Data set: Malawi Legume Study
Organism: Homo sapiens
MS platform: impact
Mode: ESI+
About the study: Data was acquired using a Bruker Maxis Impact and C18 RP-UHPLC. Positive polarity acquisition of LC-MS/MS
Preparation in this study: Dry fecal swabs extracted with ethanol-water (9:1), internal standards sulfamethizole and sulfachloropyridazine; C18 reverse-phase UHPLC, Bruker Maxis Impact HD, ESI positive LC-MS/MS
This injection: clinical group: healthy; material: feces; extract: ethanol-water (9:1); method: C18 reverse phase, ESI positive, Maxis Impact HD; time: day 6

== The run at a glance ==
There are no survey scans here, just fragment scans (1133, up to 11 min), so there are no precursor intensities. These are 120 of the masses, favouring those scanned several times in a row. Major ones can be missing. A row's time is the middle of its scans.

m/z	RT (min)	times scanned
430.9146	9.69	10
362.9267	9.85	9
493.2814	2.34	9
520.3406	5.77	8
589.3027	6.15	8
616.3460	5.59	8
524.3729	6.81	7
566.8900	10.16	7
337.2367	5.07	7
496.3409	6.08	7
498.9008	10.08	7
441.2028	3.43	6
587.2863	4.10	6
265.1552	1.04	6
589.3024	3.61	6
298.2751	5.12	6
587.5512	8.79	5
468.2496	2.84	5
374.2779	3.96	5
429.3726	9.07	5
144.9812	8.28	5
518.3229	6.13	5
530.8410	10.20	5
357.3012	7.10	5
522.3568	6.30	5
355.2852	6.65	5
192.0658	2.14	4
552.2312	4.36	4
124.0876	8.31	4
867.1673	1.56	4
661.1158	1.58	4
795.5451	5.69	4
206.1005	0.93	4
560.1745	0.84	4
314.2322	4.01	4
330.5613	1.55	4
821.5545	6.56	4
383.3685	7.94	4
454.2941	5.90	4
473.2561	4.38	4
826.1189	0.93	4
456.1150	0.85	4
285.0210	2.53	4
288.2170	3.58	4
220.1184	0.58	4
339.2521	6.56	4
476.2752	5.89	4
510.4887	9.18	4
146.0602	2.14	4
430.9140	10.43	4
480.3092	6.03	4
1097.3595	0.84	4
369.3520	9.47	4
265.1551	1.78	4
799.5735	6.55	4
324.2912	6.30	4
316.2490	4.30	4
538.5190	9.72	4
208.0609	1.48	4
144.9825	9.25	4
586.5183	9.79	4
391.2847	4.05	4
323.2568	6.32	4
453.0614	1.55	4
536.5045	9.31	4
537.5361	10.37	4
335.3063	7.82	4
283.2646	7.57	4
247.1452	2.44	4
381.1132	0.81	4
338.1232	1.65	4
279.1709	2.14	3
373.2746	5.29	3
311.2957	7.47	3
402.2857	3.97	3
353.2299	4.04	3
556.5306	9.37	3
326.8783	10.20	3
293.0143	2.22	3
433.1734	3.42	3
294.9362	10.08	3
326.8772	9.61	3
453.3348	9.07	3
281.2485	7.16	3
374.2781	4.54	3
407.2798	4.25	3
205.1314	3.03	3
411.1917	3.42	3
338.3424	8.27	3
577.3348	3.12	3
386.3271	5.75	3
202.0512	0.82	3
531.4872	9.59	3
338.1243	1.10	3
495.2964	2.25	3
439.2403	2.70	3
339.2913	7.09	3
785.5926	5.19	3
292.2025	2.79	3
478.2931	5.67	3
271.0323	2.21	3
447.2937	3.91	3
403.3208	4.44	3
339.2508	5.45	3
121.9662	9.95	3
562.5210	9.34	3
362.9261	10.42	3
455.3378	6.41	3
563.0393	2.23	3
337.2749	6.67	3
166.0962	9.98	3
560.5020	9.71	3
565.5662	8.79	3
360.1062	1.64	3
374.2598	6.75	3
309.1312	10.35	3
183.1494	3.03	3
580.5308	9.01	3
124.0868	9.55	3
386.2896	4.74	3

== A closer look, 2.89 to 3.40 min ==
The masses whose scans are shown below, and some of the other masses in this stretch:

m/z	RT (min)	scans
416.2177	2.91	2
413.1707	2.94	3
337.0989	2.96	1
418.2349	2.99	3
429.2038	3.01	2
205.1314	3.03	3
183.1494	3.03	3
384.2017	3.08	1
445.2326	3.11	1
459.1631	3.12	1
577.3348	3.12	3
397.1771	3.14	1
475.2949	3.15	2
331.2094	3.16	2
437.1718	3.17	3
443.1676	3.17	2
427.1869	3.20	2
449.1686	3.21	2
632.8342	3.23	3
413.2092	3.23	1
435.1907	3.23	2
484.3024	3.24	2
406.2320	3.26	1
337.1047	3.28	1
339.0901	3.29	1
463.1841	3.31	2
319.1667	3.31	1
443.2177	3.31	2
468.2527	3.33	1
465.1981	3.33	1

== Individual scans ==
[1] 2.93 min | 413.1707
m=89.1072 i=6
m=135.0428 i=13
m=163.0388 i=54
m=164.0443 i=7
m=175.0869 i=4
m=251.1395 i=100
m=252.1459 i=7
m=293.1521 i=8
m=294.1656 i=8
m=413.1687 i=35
[M+H]+ of C22H24N2O6; best candidate, uncertain: Dicaffeoylputrescine, O=C(C=Cc1ccc(O)c(O)c1)NCCCCNC(=O)C=Cc1ccc(O)c(O)c1. Class: Cinnamic acids and derivatives.
Candidates for C22H24N2O6 [M+H]+, with the chance of each: Dicaffeoylputrescine, O=C(C=Cc1ccc(O)c(O)c1)NCCCCNC(=O)C=Cc1ccc(O)c(O)c1 0.59 | other 0.41
Peak formulas, by exact mass: 89.1072 C4H13N2+ | 163.0388 C9H7O3+ | 175.0869 C10H11N2O+ | 251.1395 C13H19N2O3+ | 413.1687 C22H25N2O6+ (precursor)

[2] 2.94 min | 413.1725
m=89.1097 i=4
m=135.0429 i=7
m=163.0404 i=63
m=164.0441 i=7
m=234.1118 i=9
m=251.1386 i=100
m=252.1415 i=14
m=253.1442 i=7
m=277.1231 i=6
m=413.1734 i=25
[M+H]+ of C22H24N2O6; best candidate, uncertain: Dicaffeoylputrescine, O=C(C=Cc1ccc(O)c(O)c1)NCCCCNC(=O)C=Cc1ccc(O)c(O)c1. Class: Cinnamic acids and derivatives.
Candidates for C22H24N2O6 [M+H]+, with the chance of each: Dicaffeoylputrescine, O=C(C=Cc1ccc(O)c(O)c1)NCCCCNC(=O)C=Cc1ccc(O)c(O)c1 0.61 | other 0.39
Peak formulas, by exact mass: 135.0429 C8H7O2+ | 163.0404 C9H7O3+ | 234.1118 C13H16NO3+ | 251.1386 C13H19N2O3+ | 277.1231 C19H17O2+

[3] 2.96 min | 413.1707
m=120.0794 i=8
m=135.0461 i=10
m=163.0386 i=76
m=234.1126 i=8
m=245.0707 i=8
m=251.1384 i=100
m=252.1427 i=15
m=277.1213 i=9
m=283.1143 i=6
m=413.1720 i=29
[M+H]+ of C22H24N2O6; best candidate, uncertain: Dicaffeoylputrescine, O=C(C=Cc1ccc(O)c(O)c1)NCCCCNC(=O)C=Cc1ccc(O)c(O)c1. Class: Cinnamic acids and derivatives.
Candidates for C22H24N2O6 [M+H]+, with the chance of each: Dicaffeoylputrescine, O=C(C=Cc1ccc(O)c(O)c1)NCCCCNC(=O)C=Cc1ccc(O)c(O)c1 0.58 | other 0.42
Peak formulas, by exact mass: 163.0386 C9H7O3+ | 234.1126 C13H16NO3+ | 251.1384 C13H19N2O3+ | 277.1213 C19H17O2+ | 283.1143 C21H15O+ | 413.1720 C22H25N2O6+ (precursor)

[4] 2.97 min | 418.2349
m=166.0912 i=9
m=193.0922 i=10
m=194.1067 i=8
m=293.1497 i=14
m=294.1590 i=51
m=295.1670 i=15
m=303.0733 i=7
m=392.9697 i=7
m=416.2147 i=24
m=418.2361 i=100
Best ion formula, uncertain: C23H28N7O+.
Peak formulas, by exact mass: 293.1497 C16H17N6+ | 295.1670 C16H19N6+ | 418.2361 C23H28N7O+ (precursor)

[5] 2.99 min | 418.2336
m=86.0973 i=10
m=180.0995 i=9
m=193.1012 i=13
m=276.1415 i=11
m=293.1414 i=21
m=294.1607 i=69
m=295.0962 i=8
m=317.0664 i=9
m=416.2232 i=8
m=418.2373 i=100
Best ion formula, uncertain: C23H28N7O+. A better scan would help confirm this.
Candidates for C23H27N7O [M+H]+, with the chance of each: O=C1NCC2(CCCC2)n2c1cc1cnc(Nc3ccc(N4CCCCC4)cn3)nc12 0.13 | [C-]#[N+]c1c(C2CCNCC2)cc(Nc2cc(C)[nH]n2)nc1NCCOc1ccccc1 0.05 | other 0.82
Peak formulas, by exact mass: 86.0973 C5H12N+ | 193.1012 C15H13+ | 293.1414 C17H17N4O+ | 294.1607 C18H20N3O+ | 418.2373 C23H28N7O+ (precursor)

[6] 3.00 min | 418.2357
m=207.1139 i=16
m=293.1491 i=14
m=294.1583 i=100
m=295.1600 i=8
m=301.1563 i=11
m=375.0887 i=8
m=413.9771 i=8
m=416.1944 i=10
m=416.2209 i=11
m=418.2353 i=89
Ion C23H28N7O+, likely [M+H]+ of C23H27N7O; structure open.
Peak formulas, by exact mass: 293.1491 C16H17N6+ | 418.2353 C23H28N7O+ (precursor)

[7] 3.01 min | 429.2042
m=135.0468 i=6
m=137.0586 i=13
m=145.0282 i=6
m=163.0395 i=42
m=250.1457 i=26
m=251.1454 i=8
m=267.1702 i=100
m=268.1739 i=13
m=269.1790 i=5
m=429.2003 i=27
No annotation.

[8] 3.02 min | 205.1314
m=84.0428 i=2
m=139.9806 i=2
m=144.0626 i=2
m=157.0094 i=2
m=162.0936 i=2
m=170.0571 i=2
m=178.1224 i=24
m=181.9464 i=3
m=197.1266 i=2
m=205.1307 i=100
Composition C10H18N2NaO+; not identified further. A better scan would help confirm this.

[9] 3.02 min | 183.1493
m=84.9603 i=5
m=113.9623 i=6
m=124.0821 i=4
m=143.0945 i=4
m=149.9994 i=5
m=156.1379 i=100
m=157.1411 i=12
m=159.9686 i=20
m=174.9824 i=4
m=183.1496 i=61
Ion C10H19N2O+, likely [M+H]+ of C10H18N2O; structure open. A better scan would help confirm this.
Peak formulas, by exact mass: 156.1379 C9H18NO+ (loss of HCN) | 183.1496 C10H19N2O+ (precursor)

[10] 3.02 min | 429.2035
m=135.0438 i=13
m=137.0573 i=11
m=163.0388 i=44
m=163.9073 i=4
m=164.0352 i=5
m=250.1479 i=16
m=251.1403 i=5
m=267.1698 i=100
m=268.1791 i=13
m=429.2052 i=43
No annotation.

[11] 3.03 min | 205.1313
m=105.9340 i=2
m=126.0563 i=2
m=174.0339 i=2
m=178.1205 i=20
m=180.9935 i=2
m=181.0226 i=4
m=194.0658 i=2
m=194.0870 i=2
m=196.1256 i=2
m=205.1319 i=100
Comes out with scan 9, and the two masses fit one molecule, C10H18N2O, as [M+H]+ there and [M+Na]+ here. The ion is then C10H18N2NaO+.
Peak formulas, by exact mass: 178.1205 C9H17NNaO+ (loss of HCN) | 205.1319 C10H18N2NaO+ (precursor)

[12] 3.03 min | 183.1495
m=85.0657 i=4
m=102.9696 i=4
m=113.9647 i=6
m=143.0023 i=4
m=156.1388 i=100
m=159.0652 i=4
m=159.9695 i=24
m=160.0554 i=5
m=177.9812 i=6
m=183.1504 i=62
Ion C10H19N2O+, likely [M+H]+ of C10H18N2O; structure open. A better scan would help confirm this.
Peak formulas, by exact mass: 85.0657 C5H9O+ (loss of C5H10N2) | 156.1388 C9H18NO+ (loss of HCN) | 183.1504 C10H19N2O+ (precursor)

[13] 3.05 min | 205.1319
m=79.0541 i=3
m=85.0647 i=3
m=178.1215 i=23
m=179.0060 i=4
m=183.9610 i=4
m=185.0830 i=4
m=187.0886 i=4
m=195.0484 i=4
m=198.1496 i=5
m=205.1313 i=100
Elutes with scan 9, and together they fit one molecule, C10H18N2O, as [M+H]+ there and [M+Na]+ here. That would make the ion C10H18N2NaO+.

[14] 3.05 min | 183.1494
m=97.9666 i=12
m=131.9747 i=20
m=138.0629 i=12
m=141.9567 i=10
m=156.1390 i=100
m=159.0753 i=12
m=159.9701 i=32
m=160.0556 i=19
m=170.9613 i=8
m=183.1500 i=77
Best ion formula, uncertain: C10H19N2O+.

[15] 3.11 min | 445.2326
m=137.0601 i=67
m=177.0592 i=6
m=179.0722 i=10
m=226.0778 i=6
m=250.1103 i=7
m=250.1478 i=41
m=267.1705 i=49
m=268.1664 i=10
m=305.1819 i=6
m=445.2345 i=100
Composition C24H33N2O6+; not identified further. A better scan would help confirm this.
Candidates for C24H32N2O6 [M+H]+, with the chance of each: JBIR-94, COc1cc(CCC(=O)NCCCCNC(=O)CCc2ccc(O)c(OC)c2)ccc1O 0.33 | other 0.67
Peak formulas, by exact mass: 137.0601 C8H9O2+ | 267.1705 C14H23N2O3+ | 445.2345 C24H33N2O6+ (precursor)

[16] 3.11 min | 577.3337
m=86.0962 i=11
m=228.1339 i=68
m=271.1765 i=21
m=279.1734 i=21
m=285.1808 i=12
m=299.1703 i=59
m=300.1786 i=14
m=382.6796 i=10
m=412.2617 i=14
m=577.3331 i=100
Best ion formula, uncertain: C28H45N6O7+. A better scan would help confirm this.
Candidates for C28H44N6O7 [M+H]+, with the chance of each: CCC(C)C(NC(=O)C(N)CCC(N)=O)C(=O)NCC(=O)NC(CC(C)C)C(=O)NC(Cc1ccccc1)C(=O)O 0.05 | CCC(C)C(N)C(=O)NC(C)C(=O)NC(CC(N)=O)C(=O)NC(CC(C)C)C(=O)NC(Cc1ccccc1)C(=O)O (in silico) 0.03 | CCC(C)C(NC(=O)C(C)NC(=O)C(CC(C)C)NC(=O)C(N)CC(N)=O)C(=O)NC(Cc1ccccc1)C(=O)O (in silico) 0.03 | other 0.89
Peak formulas, by exact mass: 86.0962 C5H12N+ | 228.1339 C10H18N3O3+ | 271.1765 C12H23N4O3+ | 279.1734 C20H23O+ | 299.1703 C13H23N4O4+ | 412.2617 C24H34N3O3+ | 577.3331 C28H45N6O7+ (precursor)

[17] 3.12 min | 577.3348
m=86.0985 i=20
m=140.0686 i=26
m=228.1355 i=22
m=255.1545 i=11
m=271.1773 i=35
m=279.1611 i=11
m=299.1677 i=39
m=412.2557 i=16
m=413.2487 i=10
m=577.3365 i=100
Best ion formula, uncertain: C28H45N6O7+. A better scan would help confirm this.
Candidates for C28H44N6O7 [M+H]+, with the chance of each: CCC(C)C(NC(=O)C(N)CCC(N)=O)C(=O)NCC(=O)NC(CC(C)C)C(=O)NC(Cc1ccccc1)C(=O)O 0.05 | CCC(C)C(N)C(=O)NC(C)C(=O)NC(CC(N)=O)C(=O)NC(CC(C)C)C(=O)NC(Cc1ccccc1)C(=O)O (in silico) 0.03 | CCC(C)C(NC(=O)C(C)NC(=O)C(CC(C)C)NC(=O)C(N)CC(N)=O)C(=O)NC(Cc1ccccc1)C(=O)O (in silico) 0.03 | other 0.89
Peak formulas, by exact mass: 228.1355 C10H18N3O3+ | 255.1545 C9H23N2O6+ | 271.1773 C12H23N4O3+ | 299.1677 C8H23N6O6+ | 412.2557 C19H34N5O5+ | 413.2487 C18H33N6O5+ | 577.3365 C28H45N6O7+ (precursor)

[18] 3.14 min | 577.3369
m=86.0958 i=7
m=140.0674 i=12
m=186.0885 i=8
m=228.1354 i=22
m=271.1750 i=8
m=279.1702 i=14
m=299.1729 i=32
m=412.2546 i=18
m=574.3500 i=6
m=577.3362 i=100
Best ion formula, uncertain: C28H45N6O7+.
Candidates for C28H44N6O7 [M+H]+, with the chance of each: CCC(C)C(N)C(=O)NC(C)C(=O)NC(CC(N)=O)C(=O)NC(CC(C)C)C(=O)NC(Cc1ccccc1)C(=O)O (in silico) 0.09 | CCC(C)C(NC(=O)C(N)CCC(N)=O)C(=O)NCC(=O)NC(CC(C)C)C(=O)NC(Cc1ccccc1)C(=O)O 0.03 | other 0.88
Peak formulas, by exact mass: 86.0958 C5H12N+ | 186.0885 C7H12N3O3+ | 228.1354 C10H18N3O3+ | 271.1750 C12H23N4O3+ | 279.1702 C15H23N2O3+ | 299.1729 C13H23N4O4+ | 412.2546 C19H34N5O5+ | 577.3362 C28H45N6O7+ (precursor)

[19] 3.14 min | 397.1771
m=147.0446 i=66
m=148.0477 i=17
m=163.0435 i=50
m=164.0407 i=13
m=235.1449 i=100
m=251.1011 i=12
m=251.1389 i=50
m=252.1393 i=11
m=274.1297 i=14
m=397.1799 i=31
Ion C22H25N2O5+, likely [M+H]+ of C22H24N2O5; structure open. Class: Cinnamic acids and derivatives.
Candidates for C22H24N2O5 [M+H]+, with the chance of each: O=C(C=Cc1ccc(O)cc1)NCCCCNC(=O)C=Cc1ccc(O)c(O)c1 0.39 | O=C(C=Cc1cccc(O)c1)NCCCCNC(=O)C=Cc1ccc(O)c(O)c1 (in silico) 0.04 | other 0.57
Peak formulas, by exact mass: 147.0446 C9H7O2+ | 235.1449 C13H19N2O2+ | 251.1011 C12H15N2O4+ | 251.1389 C13H19N2O3+ | 397.1799 C22H25N2O5+ (precursor)

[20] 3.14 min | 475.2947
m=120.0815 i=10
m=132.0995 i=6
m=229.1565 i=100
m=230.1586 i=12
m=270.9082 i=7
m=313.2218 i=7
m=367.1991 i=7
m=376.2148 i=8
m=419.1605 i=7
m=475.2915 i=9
Best ion formula, uncertain: C25H39N4O5+. A better scan would help confirm this.
Peak formulas, by exact mass: 120.0815 C8H10N+ | 229.1565 C11H21N2O3+ | 313.2218 C15H29N4O3+ | 475.2915 C25H39N4O5+ (precursor)

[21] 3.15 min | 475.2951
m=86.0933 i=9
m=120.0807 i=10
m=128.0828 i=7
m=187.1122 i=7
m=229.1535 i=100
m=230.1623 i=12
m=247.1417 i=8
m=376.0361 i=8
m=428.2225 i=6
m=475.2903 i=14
Best ion formula, uncertain: C25H39N4O5+. A better scan would help confirm this.
Peak formulas, by exact mass: 120.0807 C8H10N+ | 128.0828 C5H10N3O+ | 187.1122 C13H15O+ | 229.1535 C11H21N2O3+ | 475.2903 C25H39N4O5+ (precursor)

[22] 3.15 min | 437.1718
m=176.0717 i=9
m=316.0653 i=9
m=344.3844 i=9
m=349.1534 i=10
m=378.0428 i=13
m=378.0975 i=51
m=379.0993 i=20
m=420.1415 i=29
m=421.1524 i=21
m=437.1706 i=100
Best ion formula, uncertain: C24H25N2O6+. A better scan would help confirm this.
Peak formulas, by exact mass: 176.0717 C10H10NO2+ | 349.1534 C21H21N2O3+ (loss of C3H4O3) | 378.0975 C21H16NO6+ (loss of C3H9N) | 420.1415 C24H22NO6+ (loss of NH3) | 437.1706 C24H25N2O6+ (precursor)

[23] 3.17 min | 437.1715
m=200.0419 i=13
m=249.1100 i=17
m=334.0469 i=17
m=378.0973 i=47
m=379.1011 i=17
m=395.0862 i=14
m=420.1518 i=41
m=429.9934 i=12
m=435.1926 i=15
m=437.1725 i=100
Best ion formula, uncertain: C24H25N2O6+. A better scan would help confirm this.

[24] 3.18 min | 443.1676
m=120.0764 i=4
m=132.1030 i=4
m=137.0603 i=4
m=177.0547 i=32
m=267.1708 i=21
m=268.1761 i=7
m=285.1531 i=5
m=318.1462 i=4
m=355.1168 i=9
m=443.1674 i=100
Best ion formula, uncertain: C22H28NaO8+.
Peak formulas, by exact mass: 137.0603 C8H9O2+ | 177.0547 C10H9O3+ | 267.1708 C17H24NaO+ | 443.1674 C22H28NaO8+ (precursor)

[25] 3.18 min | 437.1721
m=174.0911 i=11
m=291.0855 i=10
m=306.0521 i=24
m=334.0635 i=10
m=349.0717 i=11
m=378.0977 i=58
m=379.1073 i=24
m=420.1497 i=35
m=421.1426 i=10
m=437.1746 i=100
Best ion formula, uncertain: C24H25N2O6+. A better scan would help confirm this.
Peak formulas, by exact mass: 174.0911 C11H12NO+ | 291.0855 C15H15O6+ | 349.0717 C20H13O6+ (loss of C4H12N2) | 378.0977 C21H16NO6+ (loss of C3H9N) | 421.1426 C23H21N2O6+ (loss of CH4) | 437.1746 C24H25N2O6+ (precursor)

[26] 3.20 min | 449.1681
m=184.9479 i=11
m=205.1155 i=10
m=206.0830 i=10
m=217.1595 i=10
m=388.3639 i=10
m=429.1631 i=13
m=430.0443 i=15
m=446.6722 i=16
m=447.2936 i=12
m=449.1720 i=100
Composition C23H26N2NaO6+; not identified further. Another ion of the same compound would help confirm this.

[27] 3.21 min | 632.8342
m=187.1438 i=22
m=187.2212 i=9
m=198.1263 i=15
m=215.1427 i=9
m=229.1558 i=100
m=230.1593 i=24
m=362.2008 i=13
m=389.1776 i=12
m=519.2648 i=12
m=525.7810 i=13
Unassigned.

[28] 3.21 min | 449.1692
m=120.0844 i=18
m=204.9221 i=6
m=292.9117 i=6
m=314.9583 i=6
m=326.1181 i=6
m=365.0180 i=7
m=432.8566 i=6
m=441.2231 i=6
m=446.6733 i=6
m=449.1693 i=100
Best ion formula, uncertain: C23H26N2NaO6+. Another ion of the same compound would help confirm this.

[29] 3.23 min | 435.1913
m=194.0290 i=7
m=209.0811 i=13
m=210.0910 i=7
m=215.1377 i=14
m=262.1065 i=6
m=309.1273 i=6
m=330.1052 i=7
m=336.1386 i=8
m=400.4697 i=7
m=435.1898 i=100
Best ion formula, uncertain: C23H28N2NaO5+. Another ion of the same compound would help confirm this.
Peak formulas, by exact mass: 209.0811 C11H13O4+ | 210.0910 C14H12NO+ | 435.1898 C23H28N2NaO5+ (precursor)

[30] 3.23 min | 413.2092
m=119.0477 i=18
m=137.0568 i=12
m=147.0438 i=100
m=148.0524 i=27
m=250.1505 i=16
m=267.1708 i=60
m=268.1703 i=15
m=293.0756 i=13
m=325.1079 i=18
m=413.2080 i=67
Ion C23H29N2O5+, likely [M+H]+ of C23H28N2O5; structure open. A better scan would help confirm this.
Peak formulas, by exact mass: 137.0568 C3H9N2O4+ | 147.0438 C9H7O2+ | 267.1708 C14H23N2O3+ | 268.1703 C18H22NO+ | 325.1079 C19H17O5+ (loss of C4H12N2) | 413.2080 C23H29N2O5+ (precursor)

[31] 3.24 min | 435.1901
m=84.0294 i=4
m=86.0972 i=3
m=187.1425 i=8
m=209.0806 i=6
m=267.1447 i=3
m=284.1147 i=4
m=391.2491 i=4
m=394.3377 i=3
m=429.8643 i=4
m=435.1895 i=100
Appears at about the same time as scan 30, and together they fit one molecule, C23H28N2O5, as [M+H]+ there and [M+Na]+ here. That would make the ion C23H28N2NaO5+.

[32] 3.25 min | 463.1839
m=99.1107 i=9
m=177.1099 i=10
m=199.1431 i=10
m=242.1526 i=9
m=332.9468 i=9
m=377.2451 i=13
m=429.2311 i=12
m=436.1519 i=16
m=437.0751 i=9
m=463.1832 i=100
Composition C24H28N2NaO6+; not identified further. Another ion of the same compound would help confirm this.

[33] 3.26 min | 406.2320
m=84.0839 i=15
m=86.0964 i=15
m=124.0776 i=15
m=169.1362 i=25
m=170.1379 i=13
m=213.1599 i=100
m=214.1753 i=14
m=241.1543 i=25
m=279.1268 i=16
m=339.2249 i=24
Low-mass fragments fit 86.0964 C5H12N+. Commonly read as 86.0964 (leucine or isoleucine immonium), though other structures fit.

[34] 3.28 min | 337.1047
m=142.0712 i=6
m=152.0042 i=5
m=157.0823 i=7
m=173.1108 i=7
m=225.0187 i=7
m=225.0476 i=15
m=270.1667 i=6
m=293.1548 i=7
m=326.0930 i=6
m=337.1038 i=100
Best ion formula, uncertain: C18H18NaO5+. Another ion of the same compound would help confirm this.

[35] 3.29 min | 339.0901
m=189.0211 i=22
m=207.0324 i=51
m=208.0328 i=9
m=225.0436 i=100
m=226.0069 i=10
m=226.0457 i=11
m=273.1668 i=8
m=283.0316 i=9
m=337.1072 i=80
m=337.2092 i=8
Reads as siloxane background ion.

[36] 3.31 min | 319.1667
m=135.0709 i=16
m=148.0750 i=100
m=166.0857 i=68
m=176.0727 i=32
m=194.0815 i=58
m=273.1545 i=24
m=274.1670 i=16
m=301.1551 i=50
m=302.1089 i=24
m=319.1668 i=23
Ion C17H23N2O4+, likely [M+H]+ of C17H22N2O4; structure open. A better scan would help confirm this.
Candidates for C17H22N2O4 [M+H]+, with the chance of each: CCc1c(Cc2[nH]c(C(=O)O)c(C)c2CC)[nH]c(C(=O)O)c1C 0.16 | other 0.84
Peak formulas, by exact mass: 148.0750 C9H10NO+ | 166.0857 C9H12NO2+ | 194.0815 C10H12NO3+ | 301.1551 C17H21N2O3+ (loss of H2O) | 319.1668 C17H23N2O4+ (precursor)

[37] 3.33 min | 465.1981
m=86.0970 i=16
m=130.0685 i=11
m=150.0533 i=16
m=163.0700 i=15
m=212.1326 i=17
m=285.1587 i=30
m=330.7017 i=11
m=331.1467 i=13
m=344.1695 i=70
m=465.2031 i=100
Best ion formula, uncertain: C24H30N2NaO6+. Another ion of the same compound would help confirm this.
Peak formulas, by exact mass: 86.0970 C5H12N+ | 150.0533 C6H9NNaO2+ | 331.1467 C21H19N2O2+ | 465.2031 C24H30N2NaO6+ (precursor)

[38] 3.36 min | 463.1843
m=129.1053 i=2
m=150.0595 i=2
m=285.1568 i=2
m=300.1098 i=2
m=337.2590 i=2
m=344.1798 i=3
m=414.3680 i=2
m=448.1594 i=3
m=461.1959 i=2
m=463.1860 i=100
Best ion formula, uncertain: C24H28N2NaO6+. A better scan would help confirm this.

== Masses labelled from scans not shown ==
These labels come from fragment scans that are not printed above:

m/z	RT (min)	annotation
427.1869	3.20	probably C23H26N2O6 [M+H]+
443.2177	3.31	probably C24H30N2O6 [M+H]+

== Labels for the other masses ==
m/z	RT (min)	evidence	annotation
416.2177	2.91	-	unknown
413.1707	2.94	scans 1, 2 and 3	tentatively Dicaffeoylputrescine, C22H24N2O6 [M+H]+
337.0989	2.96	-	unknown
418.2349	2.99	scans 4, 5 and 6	probably C23H27N7O [M+H]+
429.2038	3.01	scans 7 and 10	unknown
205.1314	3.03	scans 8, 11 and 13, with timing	probably [M+Na]+ of the molecule that gives 183.1494 (C10H18N2O)
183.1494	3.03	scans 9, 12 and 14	probably C10H18N2O [M+H]+
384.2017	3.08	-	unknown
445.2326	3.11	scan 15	probably C24H33N2O6+
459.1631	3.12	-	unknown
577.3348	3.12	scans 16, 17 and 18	tentatively C28H45N6O7+
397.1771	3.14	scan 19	probably C22H24N2O5 [M+H]+
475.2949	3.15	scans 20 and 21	tentatively C25H39N4O5+
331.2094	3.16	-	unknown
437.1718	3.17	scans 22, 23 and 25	tentatively C24H25N2O6+
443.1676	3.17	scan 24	tentatively C22H28NaO8+
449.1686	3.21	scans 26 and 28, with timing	probably [M+Na]+ of the molecule that gives 427.1869 (C23H26N2O6)
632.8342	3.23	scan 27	unknown
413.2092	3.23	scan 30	probably C23H28N2O5 [M+H]+
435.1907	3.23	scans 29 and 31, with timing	probably [M+Na]+ of the molecule that gives 413.2092 (C23H28N2O5)
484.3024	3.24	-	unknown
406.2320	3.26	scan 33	unknown
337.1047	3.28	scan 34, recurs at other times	tentatively C18H18NaO5+ (perhaps background, or a peak's tail)
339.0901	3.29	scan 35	probably a siloxane background ion
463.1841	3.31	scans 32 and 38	probably C24H28N2NaO6+
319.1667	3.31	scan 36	probably C17H22N2O4 [M+H]+
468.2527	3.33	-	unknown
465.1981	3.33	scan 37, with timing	probably [M+Na]+ of the molecule that gives 443.2177 (C24H30N2O6)

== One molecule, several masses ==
- At 3.03 min, 2 masses probably come from one molecule, C10H18N2O: 183.1494 [M+H]+ and 205.1314 [M+Na]+.
- At 3.20 min, 2 masses probably come from one molecule, C23H26N2O6: 427.1869 [M+H]+ and 449.1686 [M+Na]+.
- At 3.23 min, 2 masses probably come from one molecule, C23H28N2O5: 413.2092 [M+H]+ and 435.1907 [M+Na]+.
- At 3.31 min, 2 masses probably come from one molecule, C24H30N2O6: 443.2177 [M+H]+ and 465.1981 [M+Na]+.